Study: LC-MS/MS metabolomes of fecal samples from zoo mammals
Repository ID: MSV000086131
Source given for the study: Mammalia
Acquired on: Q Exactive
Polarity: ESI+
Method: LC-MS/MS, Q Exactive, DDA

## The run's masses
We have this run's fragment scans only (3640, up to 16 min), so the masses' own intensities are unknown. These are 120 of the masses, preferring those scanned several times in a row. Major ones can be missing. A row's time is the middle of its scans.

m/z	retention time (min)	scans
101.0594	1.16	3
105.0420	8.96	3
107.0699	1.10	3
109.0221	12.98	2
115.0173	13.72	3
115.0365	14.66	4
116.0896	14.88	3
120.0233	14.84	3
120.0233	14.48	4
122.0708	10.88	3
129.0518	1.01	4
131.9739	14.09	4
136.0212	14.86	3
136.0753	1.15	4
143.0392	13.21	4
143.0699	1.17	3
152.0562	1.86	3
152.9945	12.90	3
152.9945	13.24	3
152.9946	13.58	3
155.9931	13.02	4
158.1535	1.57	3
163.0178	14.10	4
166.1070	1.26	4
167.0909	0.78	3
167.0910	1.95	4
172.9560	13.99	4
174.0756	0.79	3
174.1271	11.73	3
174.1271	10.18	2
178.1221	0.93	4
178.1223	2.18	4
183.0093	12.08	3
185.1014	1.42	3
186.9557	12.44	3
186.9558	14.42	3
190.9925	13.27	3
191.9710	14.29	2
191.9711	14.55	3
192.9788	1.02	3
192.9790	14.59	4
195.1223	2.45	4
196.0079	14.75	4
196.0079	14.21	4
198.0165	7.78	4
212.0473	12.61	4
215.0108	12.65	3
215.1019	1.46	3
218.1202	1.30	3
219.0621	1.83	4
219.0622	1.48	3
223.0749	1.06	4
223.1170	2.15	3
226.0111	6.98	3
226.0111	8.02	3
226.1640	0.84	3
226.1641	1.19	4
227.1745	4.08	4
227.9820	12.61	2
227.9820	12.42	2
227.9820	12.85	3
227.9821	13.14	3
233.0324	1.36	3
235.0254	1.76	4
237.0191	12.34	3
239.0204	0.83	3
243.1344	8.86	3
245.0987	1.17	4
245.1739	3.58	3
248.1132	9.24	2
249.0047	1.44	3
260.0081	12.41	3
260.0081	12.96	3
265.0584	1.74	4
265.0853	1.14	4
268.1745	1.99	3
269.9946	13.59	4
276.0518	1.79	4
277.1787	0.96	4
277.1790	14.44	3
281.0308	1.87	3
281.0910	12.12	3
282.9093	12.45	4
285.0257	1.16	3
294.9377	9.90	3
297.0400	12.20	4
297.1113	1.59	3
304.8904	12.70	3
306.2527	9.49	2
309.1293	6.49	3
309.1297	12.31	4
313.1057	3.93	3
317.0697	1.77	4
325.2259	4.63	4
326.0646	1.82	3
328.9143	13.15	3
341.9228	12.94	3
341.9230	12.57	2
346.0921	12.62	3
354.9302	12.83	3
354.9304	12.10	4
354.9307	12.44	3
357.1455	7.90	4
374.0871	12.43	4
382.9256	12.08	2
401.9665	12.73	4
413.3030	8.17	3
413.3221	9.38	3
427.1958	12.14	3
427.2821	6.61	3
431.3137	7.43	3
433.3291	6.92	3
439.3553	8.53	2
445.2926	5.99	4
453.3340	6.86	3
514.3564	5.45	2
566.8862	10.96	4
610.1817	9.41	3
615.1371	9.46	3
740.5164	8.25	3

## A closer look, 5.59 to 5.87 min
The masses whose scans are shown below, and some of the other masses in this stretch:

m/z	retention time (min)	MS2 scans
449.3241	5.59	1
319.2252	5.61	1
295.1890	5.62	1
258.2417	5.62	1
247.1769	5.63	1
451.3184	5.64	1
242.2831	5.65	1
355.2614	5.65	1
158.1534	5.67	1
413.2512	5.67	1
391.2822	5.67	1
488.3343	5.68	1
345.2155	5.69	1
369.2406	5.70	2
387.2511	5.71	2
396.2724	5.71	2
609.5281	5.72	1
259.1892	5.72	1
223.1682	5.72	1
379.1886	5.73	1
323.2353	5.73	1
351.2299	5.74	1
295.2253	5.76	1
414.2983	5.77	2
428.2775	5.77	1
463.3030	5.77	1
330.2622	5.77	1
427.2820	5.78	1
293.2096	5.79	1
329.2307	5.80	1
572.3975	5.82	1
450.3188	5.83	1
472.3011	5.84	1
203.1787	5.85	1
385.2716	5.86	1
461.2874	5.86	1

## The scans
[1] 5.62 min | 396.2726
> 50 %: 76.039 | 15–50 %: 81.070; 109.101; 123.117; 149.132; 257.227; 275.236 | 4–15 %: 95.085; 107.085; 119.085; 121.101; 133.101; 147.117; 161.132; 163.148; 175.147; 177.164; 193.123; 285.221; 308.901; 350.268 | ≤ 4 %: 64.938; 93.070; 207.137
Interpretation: Likely formula C22H37NO5 ([M+H]+, ion C22H38NO5+).
Assigned peaks:
350.268 = C21H36NO3+ (loss of CH2O2)
285.221 = C20H29O+
275.236 = C19H31O+
257.227 = C19H29+
193.123 = C12H17O2+
177.164 = C13H21+
175.147 = C13H19+
163.148 = C12H19+
161.132 = C12H17+
149.132 = C11H17+
147.117 = C11H15+
133.101 = C10H13+
123.117 = C9H15+
121.101 = C9H13+
119.085 = C9H11+
109.101 = C8H13+
107.085 = C8H11+
95.085 = C7H11+
81.070 = C6H9+
76.039 = C2H6NO2+

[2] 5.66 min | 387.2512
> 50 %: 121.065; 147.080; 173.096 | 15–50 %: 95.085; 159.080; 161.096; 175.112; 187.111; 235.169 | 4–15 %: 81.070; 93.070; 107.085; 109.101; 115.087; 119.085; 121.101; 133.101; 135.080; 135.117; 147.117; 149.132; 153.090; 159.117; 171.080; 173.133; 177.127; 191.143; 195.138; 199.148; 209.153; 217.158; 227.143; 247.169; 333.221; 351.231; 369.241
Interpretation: Likely formula C24H34O4 ([M+H]+, ion C24H35O4+). Class: Steroids and steroid derivatives.
Structure candidates for C24H34O4 [M+H]+, most likely first:
7alpha-Hydroxy-3-oxochola-1,4-dien-24-oic Acid, CC(CCC(=O)O)C1CCC2C3C(O)CC4=CC(=O)C=CC4(C)C3CCC12C: 0.18
CC12C=CC(=O)C=C1CCC1C2CCC2(C)C(C(CO)CCC(=O)O)CCC12: 0.06
something else: 0.76
Assigned peaks:
369.241 = C24H33O3+ (loss of H2O)
351.231 = C24H31O2+ (loss of 2 H2O)
333.221 = C24H29O+ (loss of 3 H2O)
247.169 = C16H23O2+
235.169 = C15H23O2+
227.143 = C16H19O+
217.158 = C15H21O+
209.153 = C13H21O2+
199.148 = C15H19+
195.138 = C12H19O2+
191.143 = C13H19O+
187.111 = C13H15O+
177.127 = C12H17O+
175.112 = C12H15O+
173.133 = C13H17+
173.096 = C12H13O+
171.080 = C12H11O+
161.096 = C11H13O+
159.117 = C12H15+
159.080 = C11H11O+
153.090 = C9H13O2+
149.132 = C11H17+
147.117 = C11H15+
147.080 = C10H11O+
135.117 = C10H15+
135.080 = C9H11O+
133.101 = C10H13+
121.101 = C9H13+
121.065 = C8H9O+
119.085 = C9H11+
109.101 = C8H13+
107.085 = C8H11+
95.085 = C7H11+
93.070 = C7H9+
81.070 = C6H9+

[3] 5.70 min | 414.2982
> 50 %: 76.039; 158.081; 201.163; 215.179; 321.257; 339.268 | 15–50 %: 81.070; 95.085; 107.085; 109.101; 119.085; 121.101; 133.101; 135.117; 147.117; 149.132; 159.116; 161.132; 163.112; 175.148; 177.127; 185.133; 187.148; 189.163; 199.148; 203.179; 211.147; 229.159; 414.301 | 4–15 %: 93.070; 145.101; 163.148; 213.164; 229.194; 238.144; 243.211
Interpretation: The ion is C26H40NO3+.
Assigned peaks:
414.301 = C26H40NO3+ precursor
339.268 = C24H35O+ (loss of C2H5NO2)
321.257 = C24H33+ (loss of C2H7NO3)
243.211 = C18H27+
238.144 = C13H20NO3+
229.194 = C17H25+
229.159 = C16H21O+
215.179 = C16H23+
213.164 = C16H21+
211.147 = C16H19+
203.179 = C15H23+
201.163 = C15H21+
199.148 = C15H19+
189.163 = C14H21+
187.148 = C14H19+
185.133 = C14H17+
177.127 = C12H17O+
175.148 = C13H19+
163.148 = C12H19+
163.112 = C11H15O+
161.132 = C12H17+
159.116 = C12H15+
158.081 = C7H12NO3+
149.132 = C11H17+
147.117 = C11H15+
145.101 = C11H13+
135.117 = C10H15+
133.101 = C10H13+
121.101 = C9H13+
119.085 = C9H11+
109.101 = C8H13+
107.085 = C8H11+
95.085 = C7H11+
93.070 = C7H9+
81.070 = C6H9+
76.039 = C2H6NO2+

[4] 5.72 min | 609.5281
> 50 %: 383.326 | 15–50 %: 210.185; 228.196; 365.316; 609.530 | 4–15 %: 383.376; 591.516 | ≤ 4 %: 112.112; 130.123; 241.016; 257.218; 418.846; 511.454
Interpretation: Candidate ion formulas, none certain: C35H69N4O4+ 0.19. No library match.

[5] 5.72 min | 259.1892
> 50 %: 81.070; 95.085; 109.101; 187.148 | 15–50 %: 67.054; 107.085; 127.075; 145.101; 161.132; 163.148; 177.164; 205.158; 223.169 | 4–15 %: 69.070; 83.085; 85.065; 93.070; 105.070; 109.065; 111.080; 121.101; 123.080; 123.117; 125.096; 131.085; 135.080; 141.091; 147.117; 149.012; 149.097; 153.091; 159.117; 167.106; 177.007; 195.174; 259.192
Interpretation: Likely formula C14H26O4 ([M+H]+, ion C14H27O4+).
Assigned peaks:
259.192 = C14H27O4+ precursor
223.169 = C14H23O2+ (loss of 2 H2O)
205.158 = C14H21O+ (loss of 3 H2O)
195.174 = C13H23O+ (loss of CH2O2 + H2O)
187.148 = C14H19+
177.164 = C13H21+
163.148 = C12H19+
161.132 = C12H17+
159.117 = C12H15+
147.117 = C11H15+
145.101 = C11H13+
141.091 = C8H13O2+
135.080 = C9H11O+
131.085 = C10H11+
127.075 = C7H11O2+
125.096 = C8H13O+
123.117 = C9H15+
123.080 = C8H11O+
121.101 = C9H13+
111.080 = C7H11O+
109.101 = C8H13+
109.065 = C7H9O+
107.085 = C8H11+
105.070 = C8H9+
95.085 = C7H11+
93.070 = C7H9+
85.065 = C5H9O+
83.085 = C6H11+
81.070 = C6H9+
69.070 = C5H9+
67.054 = C5H7+

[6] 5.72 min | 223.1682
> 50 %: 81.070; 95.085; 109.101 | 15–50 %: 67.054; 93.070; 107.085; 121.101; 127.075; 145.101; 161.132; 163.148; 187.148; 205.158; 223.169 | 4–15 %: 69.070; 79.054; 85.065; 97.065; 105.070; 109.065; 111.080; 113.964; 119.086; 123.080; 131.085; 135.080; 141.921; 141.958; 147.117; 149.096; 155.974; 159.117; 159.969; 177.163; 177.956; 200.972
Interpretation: Elutes with scan 5, and together they fit one molecule, C14H26O4, as [M+H]+ there and [M+H-2H2O]+ here. That would make the ion C14H23O2+.
Assigned peaks:
223.169 = C14H23O2+ precursor
205.158 = C14H21O+ (loss of H2O)
187.148 = C14H19+ (loss of 2 H2O)
177.163 = C13H21+ (loss of CH2O2)
163.148 = C12H19+ (loss of C2H4O2)
161.132 = C12H17+ (loss of C2H6O2)
159.117 = C12H15+
149.096 = C10H13O+ (loss of C4H10O)
147.117 = C11H15+ (loss of C3H8O2)
145.101 = C11H13+
135.080 = C9H11O+ (loss of C5H12O)
127.075 = C7H11O2+ (loss of C7H12)
123.080 = C8H11O+
121.101 = C9H13+
119.086 = C9H11+
111.080 = C7H11O+
109.101 = C8H13+
109.065 = C7H9O+
107.085 = C8H11+
105.070 = C8H9+
97.065 = C6H9O+
95.085 = C7H11+
93.070 = C7H9+
85.065 = C5H9O+
81.070 = C6H9+
79.054 = C6H7+
69.070 = C5H9+
67.054 = C5H7+

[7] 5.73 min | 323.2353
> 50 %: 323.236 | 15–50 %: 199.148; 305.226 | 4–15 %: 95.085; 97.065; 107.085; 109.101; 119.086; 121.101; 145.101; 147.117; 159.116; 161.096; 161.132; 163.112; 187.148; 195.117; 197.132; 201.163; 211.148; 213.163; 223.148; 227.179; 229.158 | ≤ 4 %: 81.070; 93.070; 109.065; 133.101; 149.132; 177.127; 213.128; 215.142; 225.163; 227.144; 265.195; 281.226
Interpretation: Ion formula probably C23H31O+. May be an in-source fragment.
Assigned peaks:
323.236 = C23H31O+ precursor
305.226 = C23H29+ (loss of H2O)
281.226 = C21H29+ (loss of C2H2O)
265.195 = C20H25+ (loss of C3H6O)
229.158 = C16H21O+ (loss of C7H10)
227.179 = C17H23+ (loss of C6H8O)
227.144 = C16H19O+ (loss of C7H12)
225.163 = C17H21+ (loss of C6H10O)
223.148 = C17H19+
215.142 = C15H19O+
213.163 = C16H21+
211.148 = C16H19+
201.163 = C15H21+
199.148 = C15H19+
197.132 = C15H17+
195.117 = C15H15+
187.148 = C14H19+
177.127 = C12H17O+
163.112 = C11H15O+
161.132 = C12H17+
161.096 = C11H13O+
159.116 = C12H15+
149.132 = C11H17+
147.117 = C11H15+
145.101 = C11H13+
133.101 = C10H13+
121.101 = C9H13+
119.086 = C9H11+
109.101 = C8H13+
109.065 = C7H9O+
107.085 = C8H11+
97.065 = C6H9O+
95.085 = C7H11+
93.070 = C7H9+
81.070 = C6H9+

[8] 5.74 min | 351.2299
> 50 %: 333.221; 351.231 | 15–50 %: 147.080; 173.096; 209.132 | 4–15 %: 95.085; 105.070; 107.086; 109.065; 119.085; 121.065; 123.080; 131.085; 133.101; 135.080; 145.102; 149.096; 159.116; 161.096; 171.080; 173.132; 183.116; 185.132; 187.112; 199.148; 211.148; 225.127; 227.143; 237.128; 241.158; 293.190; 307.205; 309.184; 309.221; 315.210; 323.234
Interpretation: Elutes with scan 2, and together they fit one molecule, C24H34O4, as [M+H]+ there and [M+H-2H2O]+ here. That would make the ion C24H31O2+.
Assigned peaks:
351.231 = C24H31O2+ precursor
333.221 = C24H29O+ (loss of H2O)
315.210 = C24H27+ (loss of 2 H2O)
309.221 = C22H29O+ (loss of C2H2O)
309.184 = C21H25O2+ (loss of C3H6)
307.205 = C22H27O+ (loss of C2H4O)
293.190 = C21H25O+ (loss of C3H6O)
241.158 = C17H21O+
237.128 = C17H17O+
227.143 = C16H19O+
225.127 = C16H17O+
211.148 = C16H19+
209.132 = C16H17+
199.148 = C15H19+
187.112 = C13H15O+
185.132 = C14H17+
183.116 = C14H15+
173.132 = C13H17+
173.096 = C12H13O+
171.080 = C12H11O+
161.096 = C11H13O+
159.116 = C12H15+
149.096 = C10H13O+
147.080 = C10H11O+
145.102 = C11H13+
135.080 = C9H11O+
133.101 = C10H13+
131.085 = C10H11+
123.080 = C8H11O+
121.065 = C8H9O+
119.085 = C9H11+
109.065 = C7H9O+
107.086 = C8H11+
105.070 = C8H9+
95.085 = C7H11+

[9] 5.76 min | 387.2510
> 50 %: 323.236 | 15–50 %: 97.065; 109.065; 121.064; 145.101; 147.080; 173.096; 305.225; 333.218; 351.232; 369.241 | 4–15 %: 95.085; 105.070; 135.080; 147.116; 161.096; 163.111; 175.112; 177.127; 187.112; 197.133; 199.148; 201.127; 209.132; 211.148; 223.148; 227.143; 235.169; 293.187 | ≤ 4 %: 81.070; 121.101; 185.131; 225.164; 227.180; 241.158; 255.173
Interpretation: The ion is C24H35O4+.
Assigned peaks:
369.241 = C24H33O3+ (loss of H2O)
351.232 = C24H31O2+ (loss of 2 H2O)
323.236 = C23H31O+ (loss of CH2O2 + H2O)
305.225 = C23H29+
235.169 = C15H23O2+
227.143 = C16H19O+
223.148 = C17H19+
211.148 = C16H19+
209.132 = C16H17+
201.127 = C14H17O+
199.148 = C15H19+
197.133 = C15H17+
187.112 = C13H15O+
177.127 = C12H17O+
175.112 = C12H15O+
173.096 = C12H13O+
163.111 = C11H15O+
161.096 = C11H13O+
147.116 = C11H15+
147.080 = C10H11O+
145.101 = C11H13+
135.080 = C9H11O+
121.064 = C8H9O+
109.065 = C7H9O+
105.070 = C8H9+
97.065 = C6H9O+
95.085 = C7H11+

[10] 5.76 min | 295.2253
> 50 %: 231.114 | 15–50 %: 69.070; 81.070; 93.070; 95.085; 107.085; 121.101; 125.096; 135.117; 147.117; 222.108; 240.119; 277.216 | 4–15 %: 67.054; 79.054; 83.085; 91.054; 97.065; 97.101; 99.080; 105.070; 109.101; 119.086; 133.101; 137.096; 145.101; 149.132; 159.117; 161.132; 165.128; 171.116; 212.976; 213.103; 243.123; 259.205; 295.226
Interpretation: The ion is C18H31O3+.
Assigned peaks:
295.226 = C18H31O3+ precursor
277.216 = C18H29O2+ (loss of H2O)
259.205 = C18H27O+ (loss of 2 H2O)
165.128 = C11H17O+
161.132 = C12H17+
159.117 = C12H15+
149.132 = C11H17+
147.117 = C11H15+
145.101 = C11H13+
137.096 = C9H13O+
135.117 = C10H15+
133.101 = C10H13+
125.096 = C8H13O+
121.101 = C9H13+
119.086 = C9H11+
109.101 = C8H13+
107.085 = C8H11+
105.070 = C8H9+
99.080 = C6H11O+
97.101 = C7H13+
97.065 = C6H9O+
95.085 = C7H11+
93.070 = C7H9+
91.054 = C7H7+
83.085 = C6H11+
81.070 = C6H9+
79.054 = C6H7+
69.070 = C5H9+
67.054 = C5H7+

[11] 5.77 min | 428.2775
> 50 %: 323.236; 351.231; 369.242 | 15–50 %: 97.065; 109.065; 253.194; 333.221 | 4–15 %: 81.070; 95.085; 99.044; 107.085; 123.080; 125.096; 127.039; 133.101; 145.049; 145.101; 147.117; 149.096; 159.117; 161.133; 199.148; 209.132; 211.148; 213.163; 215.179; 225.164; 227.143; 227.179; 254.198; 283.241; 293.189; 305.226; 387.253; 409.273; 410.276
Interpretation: Ion formula probably C26H38NO4+.
Assigned peaks:
387.253 = C24H35O4+ (loss of C2H3N)
369.242 = C24H33O3+ (loss of C2H5NO)
351.231 = C24H31O2+ (loss of C2H7NO2)
333.221 = C24H29O+
323.236 = C23H31O+
305.226 = C23H29+
293.189 = C21H25O+
283.241 = C21H31+
253.194 = C19H25+
227.179 = C17H23+
227.143 = C16H19O+
225.164 = C17H21+
215.179 = C16H23+
213.163 = C16H21+
211.148 = C16H19+
209.132 = C16H17+
199.148 = C15H19+
161.133 = C12H17+
159.117 = C12H15+
149.096 = C10H13O+
147.117 = C11H15+
145.101 = C11H13+
145.049 = C6H9O4+
133.101 = C10H13+
127.039 = C6H7O3+
125.096 = C8H13O+
123.080 = C8H11O+
109.065 = C7H9O+
107.085 = C8H11+
99.044 = C5H7O2+
97.065 = C6H9O+
95.085 = C7H11+
81.070 = C6H9+

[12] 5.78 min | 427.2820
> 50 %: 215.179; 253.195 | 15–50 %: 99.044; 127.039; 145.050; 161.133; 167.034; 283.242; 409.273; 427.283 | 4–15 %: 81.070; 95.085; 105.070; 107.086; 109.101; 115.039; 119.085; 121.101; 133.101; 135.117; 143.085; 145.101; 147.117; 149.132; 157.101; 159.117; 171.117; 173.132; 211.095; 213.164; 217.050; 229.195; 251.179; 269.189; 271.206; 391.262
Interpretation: The ion is C27H39O4+.
Assigned peaks:
427.283 = C27H39O4+ precursor
409.273 = C27H37O3+ (loss of H2O)
391.262 = C27H35O2+ (loss of 2 H2O)
283.242 = C21H31+
271.206 = C19H27O+
269.189 = C19H25O+
253.195 = C19H25+
251.179 = C19H23+
229.195 = C17H25+
217.050 = C12H9O4+
215.179 = C16H23+
213.164 = C16H21+
211.095 = C11H15O4+
173.132 = C13H17+
171.117 = C13H15+
167.034 = C8H7O4+
161.133 = C12H17+
159.117 = C12H15+
157.101 = C12H13+
149.132 = C11H17+
147.117 = C11H15+
145.101 = C11H13+
145.050 = C6H9O4+
143.085 = C11H11+
135.117 = C10H15+
133.101 = C10H13+
127.039 = C6H7O3+
121.101 = C9H13+
119.085 = C9H11+
115.039 = C5H7O3+
109.101 = C8H13+
107.086 = C8H11+
105.070 = C8H9+
99.044 = C5H7O2+
95.085 = C7H11+
81.070 = C6H9+

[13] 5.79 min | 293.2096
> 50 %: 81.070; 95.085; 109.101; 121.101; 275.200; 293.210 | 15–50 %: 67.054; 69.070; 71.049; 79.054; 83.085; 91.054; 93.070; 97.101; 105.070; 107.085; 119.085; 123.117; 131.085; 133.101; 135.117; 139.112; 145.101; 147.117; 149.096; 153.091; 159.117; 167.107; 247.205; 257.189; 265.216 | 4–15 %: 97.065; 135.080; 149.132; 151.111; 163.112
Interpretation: The ion is C18H29O3+.
Assigned peaks:
293.210 = C18H29O3+ precursor
275.200 = C18H27O2+ (loss of H2O)
265.216 = C17H29O2+ (loss of CO)
257.189 = C18H25O+ (loss of 2 H2O)
247.205 = C17H27O+ (loss of CH2O2)
167.107 = C10H15O2+
163.112 = C11H15O+
159.117 = C12H15+
153.091 = C9H13O2+
151.111 = C10H15O+
149.132 = C11H17+
149.096 = C10H13O+
147.117 = C11H15+
145.101 = C11H13+
139.112 = C9H15O+
135.117 = C10H15+
135.080 = C9H11O+
133.101 = C10H13+
131.085 = C10H11+
123.117 = C9H15+
121.101 = C9H13+
119.085 = C9H11+
109.101 = C8H13+
107.085 = C8H11+
105.070 = C8H9+
97.101 = C7H13+
97.065 = C6H9O+
95.085 = C7H11+
93.070 = C7H9+
91.054 = C7H7+
83.085 = C6H11+
81.070 = C6H9+
79.054 = C6H7+
71.049 = C4H7O+
69.070 = C5H9+
67.054 = C5H7+

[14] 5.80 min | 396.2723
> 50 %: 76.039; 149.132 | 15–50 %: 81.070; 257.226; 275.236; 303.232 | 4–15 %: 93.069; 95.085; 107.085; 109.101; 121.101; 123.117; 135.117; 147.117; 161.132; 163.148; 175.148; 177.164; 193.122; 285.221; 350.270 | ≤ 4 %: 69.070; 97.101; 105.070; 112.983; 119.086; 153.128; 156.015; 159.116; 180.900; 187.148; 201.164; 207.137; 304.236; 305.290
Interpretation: Likely formula C22H37NO5 ([M+H]+, ion C22H38NO5+).
Assigned peaks:
350.270 = C21H36NO3+ (loss of CH2O2)
303.232 = C20H31O2+ (loss of C2H7NO3)
285.221 = C20H29O+
275.236 = C19H31O+
257.226 = C19H29+
193.122 = C12H17O2+
177.164 = C13H21+
175.148 = C13H19+
163.148 = C12H19+
161.132 = C12H17+
149.132 = C11H17+
147.117 = C11H15+
135.117 = C10H15+
123.117 = C9H15+
121.101 = C9H13+
109.101 = C8H13+
107.085 = C8H11+
95.085 = C7H11+
93.069 = C7H9+
81.070 = C6H9+
76.039 = C2H6NO2+

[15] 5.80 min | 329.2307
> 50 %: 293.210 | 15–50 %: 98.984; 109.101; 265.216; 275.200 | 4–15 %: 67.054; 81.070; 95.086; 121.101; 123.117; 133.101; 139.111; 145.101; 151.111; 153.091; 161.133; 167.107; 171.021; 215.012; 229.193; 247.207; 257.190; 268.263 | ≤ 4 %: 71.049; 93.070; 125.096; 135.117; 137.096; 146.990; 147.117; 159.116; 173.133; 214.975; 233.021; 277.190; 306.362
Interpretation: The ion is C18H33O5+.
Assigned peaks:
293.210 = C18H29O3+ (loss of 2 H2O)
275.200 = C18H27O2+ (loss of 3 H2O)
265.216 = C17H29O2+ (loss of CH2O2 + H2O)
257.190 = C18H25O+
167.107 = C10H15O2+
161.133 = C12H17+
153.091 = C9H13O2+
151.111 = C10H15O+
145.101 = C11H13+
139.111 = C9H15O+
133.101 = C10H13+
123.117 = C9H15+
121.101 = C9H13+
109.101 = C8H13+
95.086 = C7H11+
81.070 = C6H9+
67.054 = C5H7+

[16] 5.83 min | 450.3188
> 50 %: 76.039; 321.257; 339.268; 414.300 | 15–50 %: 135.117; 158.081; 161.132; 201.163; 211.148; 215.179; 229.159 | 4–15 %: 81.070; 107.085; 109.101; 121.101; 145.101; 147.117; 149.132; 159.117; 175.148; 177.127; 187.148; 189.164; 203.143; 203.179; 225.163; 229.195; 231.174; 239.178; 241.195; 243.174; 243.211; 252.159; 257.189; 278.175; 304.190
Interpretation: [M+H]+ of C26H43NO5: Glycoursodeoxycholic acid, CC(CCC(=O)NCC(=O)O)C1CCC2C3C(O)CC4CC(O)CCC4(C)C3CCC12C, or an isomer much like it.
Structure candidates for C26H43NO5 [M+H]+, most likely first:
Glycoursodeoxycholic acid, CC(CCC(=O)NCC(=O)O)C1CCC2C3C(O)CC4CC(O)CCC4(C)C3CCC12C: 0.30
glycodeoxycholic acid, CC(CCC(=O)NCC(=O)O)C1CCC2C3CCC4CC(O)CCC4(C)C3CC(O)C12C: 0.10
Glycohyodeoxycholic acid, CC(CCC(=O)NCC(=O)O)C1CCC2C3CC(O)C4CC(O)CCC4(C)C3CCC12C: 0.05
something else: 0.55
Assigned peaks:
414.300 = C26H40NO3+ (loss of 2 H2O)
339.268 = C24H35O+
321.257 = C24H33+
304.190 = C18H26NO3+
278.175 = C16H24NO3+
257.189 = C18H25O+
252.159 = C14H22NO3+
243.211 = C18H27+
243.174 = C17H23O+
241.195 = C18H25+
239.178 = C18H23+
231.174 = C16H23O+
229.195 = C17H25+
229.159 = C16H21O+
225.163 = C17H21+
215.179 = C16H23+
211.148 = C16H19+
203.179 = C15H23+
203.143 = C14H19O+
201.163 = C15H21+
189.164 = C14H21+
187.148 = C14H19+
177.127 = C12H17O+
175.148 = C13H19+
161.132 = C12H17+
159.117 = C12H15+
158.081 = C7H12NO3+
149.132 = C11H17+
147.117 = C11H15+
145.101 = C11H13+
135.117 = C10H15+
121.101 = C9H13+
109.101 = C8H13+
107.085 = C8H11+
81.070 = C6H9+
76.039 = C2H6NO2+

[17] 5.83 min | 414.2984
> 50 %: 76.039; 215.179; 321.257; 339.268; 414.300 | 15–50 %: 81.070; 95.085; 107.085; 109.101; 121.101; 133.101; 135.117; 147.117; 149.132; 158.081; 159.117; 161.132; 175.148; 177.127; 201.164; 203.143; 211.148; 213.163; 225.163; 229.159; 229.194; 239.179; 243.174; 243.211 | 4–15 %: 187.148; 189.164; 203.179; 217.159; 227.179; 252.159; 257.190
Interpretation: Comes out with scan 16, and the two masses fit one molecule, C26H43NO5, as [M+H]+ there and [M+H-2H2O]+ here. The ion is then C26H40NO3+.
Assigned peaks:
414.300 = C26H40NO3+ precursor
339.268 = C24H35O+ (loss of C2H5NO2)
321.257 = C24H33+ (loss of C2H7NO3)
257.190 = C18H25O+
252.159 = C14H22NO3+
243.211 = C18H27+
243.174 = C17H23O+
239.179 = C18H23+
229.194 = C17H25+
229.159 = C16H21O+
227.179 = C17H23+
225.163 = C17H21+
217.159 = C15H21O+
215.179 = C16H23+
213.163 = C16H21+
211.148 = C16H19+
203.179 = C15H23+
203.143 = C14H19O+
201.164 = C15H21+
189.164 = C14H21+
187.148 = C14H19+
177.127 = C12H17O+
175.148 = C13H19+
161.132 = C12H17+
159.117 = C12H15+
158.081 = C7H12NO3+
149.132 = C11H17+
147.117 = C11H15+
135.117 = C10H15+
133.101 = C10H13+
121.101 = C9H13+
109.101 = C8H13+
107.085 = C8H11+
95.085 = C7H11+
81.070 = C6H9+
76.039 = C2H6NO2+

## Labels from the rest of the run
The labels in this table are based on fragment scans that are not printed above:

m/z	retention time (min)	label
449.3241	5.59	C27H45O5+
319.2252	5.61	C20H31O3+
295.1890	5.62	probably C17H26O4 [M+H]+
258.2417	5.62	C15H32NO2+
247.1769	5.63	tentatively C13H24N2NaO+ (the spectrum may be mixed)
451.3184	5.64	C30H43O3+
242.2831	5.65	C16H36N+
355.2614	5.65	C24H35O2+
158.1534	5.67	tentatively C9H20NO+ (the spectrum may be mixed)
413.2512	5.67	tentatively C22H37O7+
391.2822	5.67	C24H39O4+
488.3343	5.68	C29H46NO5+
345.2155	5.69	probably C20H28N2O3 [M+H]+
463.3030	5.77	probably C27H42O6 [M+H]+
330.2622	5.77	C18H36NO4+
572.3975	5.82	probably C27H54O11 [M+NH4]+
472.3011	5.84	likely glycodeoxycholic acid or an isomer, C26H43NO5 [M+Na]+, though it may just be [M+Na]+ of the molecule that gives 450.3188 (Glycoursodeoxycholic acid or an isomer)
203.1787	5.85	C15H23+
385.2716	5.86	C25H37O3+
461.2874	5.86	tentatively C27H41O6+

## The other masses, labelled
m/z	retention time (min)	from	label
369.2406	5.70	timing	probably [M+H-H2O]+ of the molecule that gives 387.2511 (C24H34O4)
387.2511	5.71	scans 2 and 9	probably C24H34O4 [M+H]+
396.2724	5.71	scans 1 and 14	probably C22H37NO5 [M+H]+
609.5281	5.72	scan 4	not assigned
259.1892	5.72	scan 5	probably C14H26O4 [M+H]+
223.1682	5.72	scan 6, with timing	probably [M+H-2H2O]+ of the molecule that gives 259.1892 (C14H26O4)
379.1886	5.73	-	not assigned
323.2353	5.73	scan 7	tentatively C23H31O+
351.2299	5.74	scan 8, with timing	probably [M+H-2H2O]+ of the molecule that gives 387.2511 (C24H34O4)
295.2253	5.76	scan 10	C18H31O3+
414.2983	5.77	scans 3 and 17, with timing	probably [M+H-2H2O]+ of the molecule that gives 450.3188 (Glycoursodeoxycholic acid or an isomer)
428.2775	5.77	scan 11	tentatively C26H38NO4+
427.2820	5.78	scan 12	C27H39O4+
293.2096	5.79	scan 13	C18H29O3+
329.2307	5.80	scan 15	C18H33O5+
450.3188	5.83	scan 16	Glycoursodeoxycholic acid or an isomer, C26H43NO5 [M+H]+

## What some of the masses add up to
- At 5.71 min, 3 masses probably come from one molecule, C24H34O4: 387.2511 [M+H]+, 369.2406 [M+H-H2O]+ and 351.2299 [M+H-2H2O]+.
- At 5.72 min, 2 masses probably come from one molecule, C14H26O4: 259.1892 [M+H]+ and 223.1682 [M+H-2H2O]+.
- At 5.83 min, 2 masses probably come from one molecule, Glycoursodeoxycholic acid or an isomer (C26H43NO5): 450.3188 [M+H]+ and 414.2983 [M+H-2H2O]+.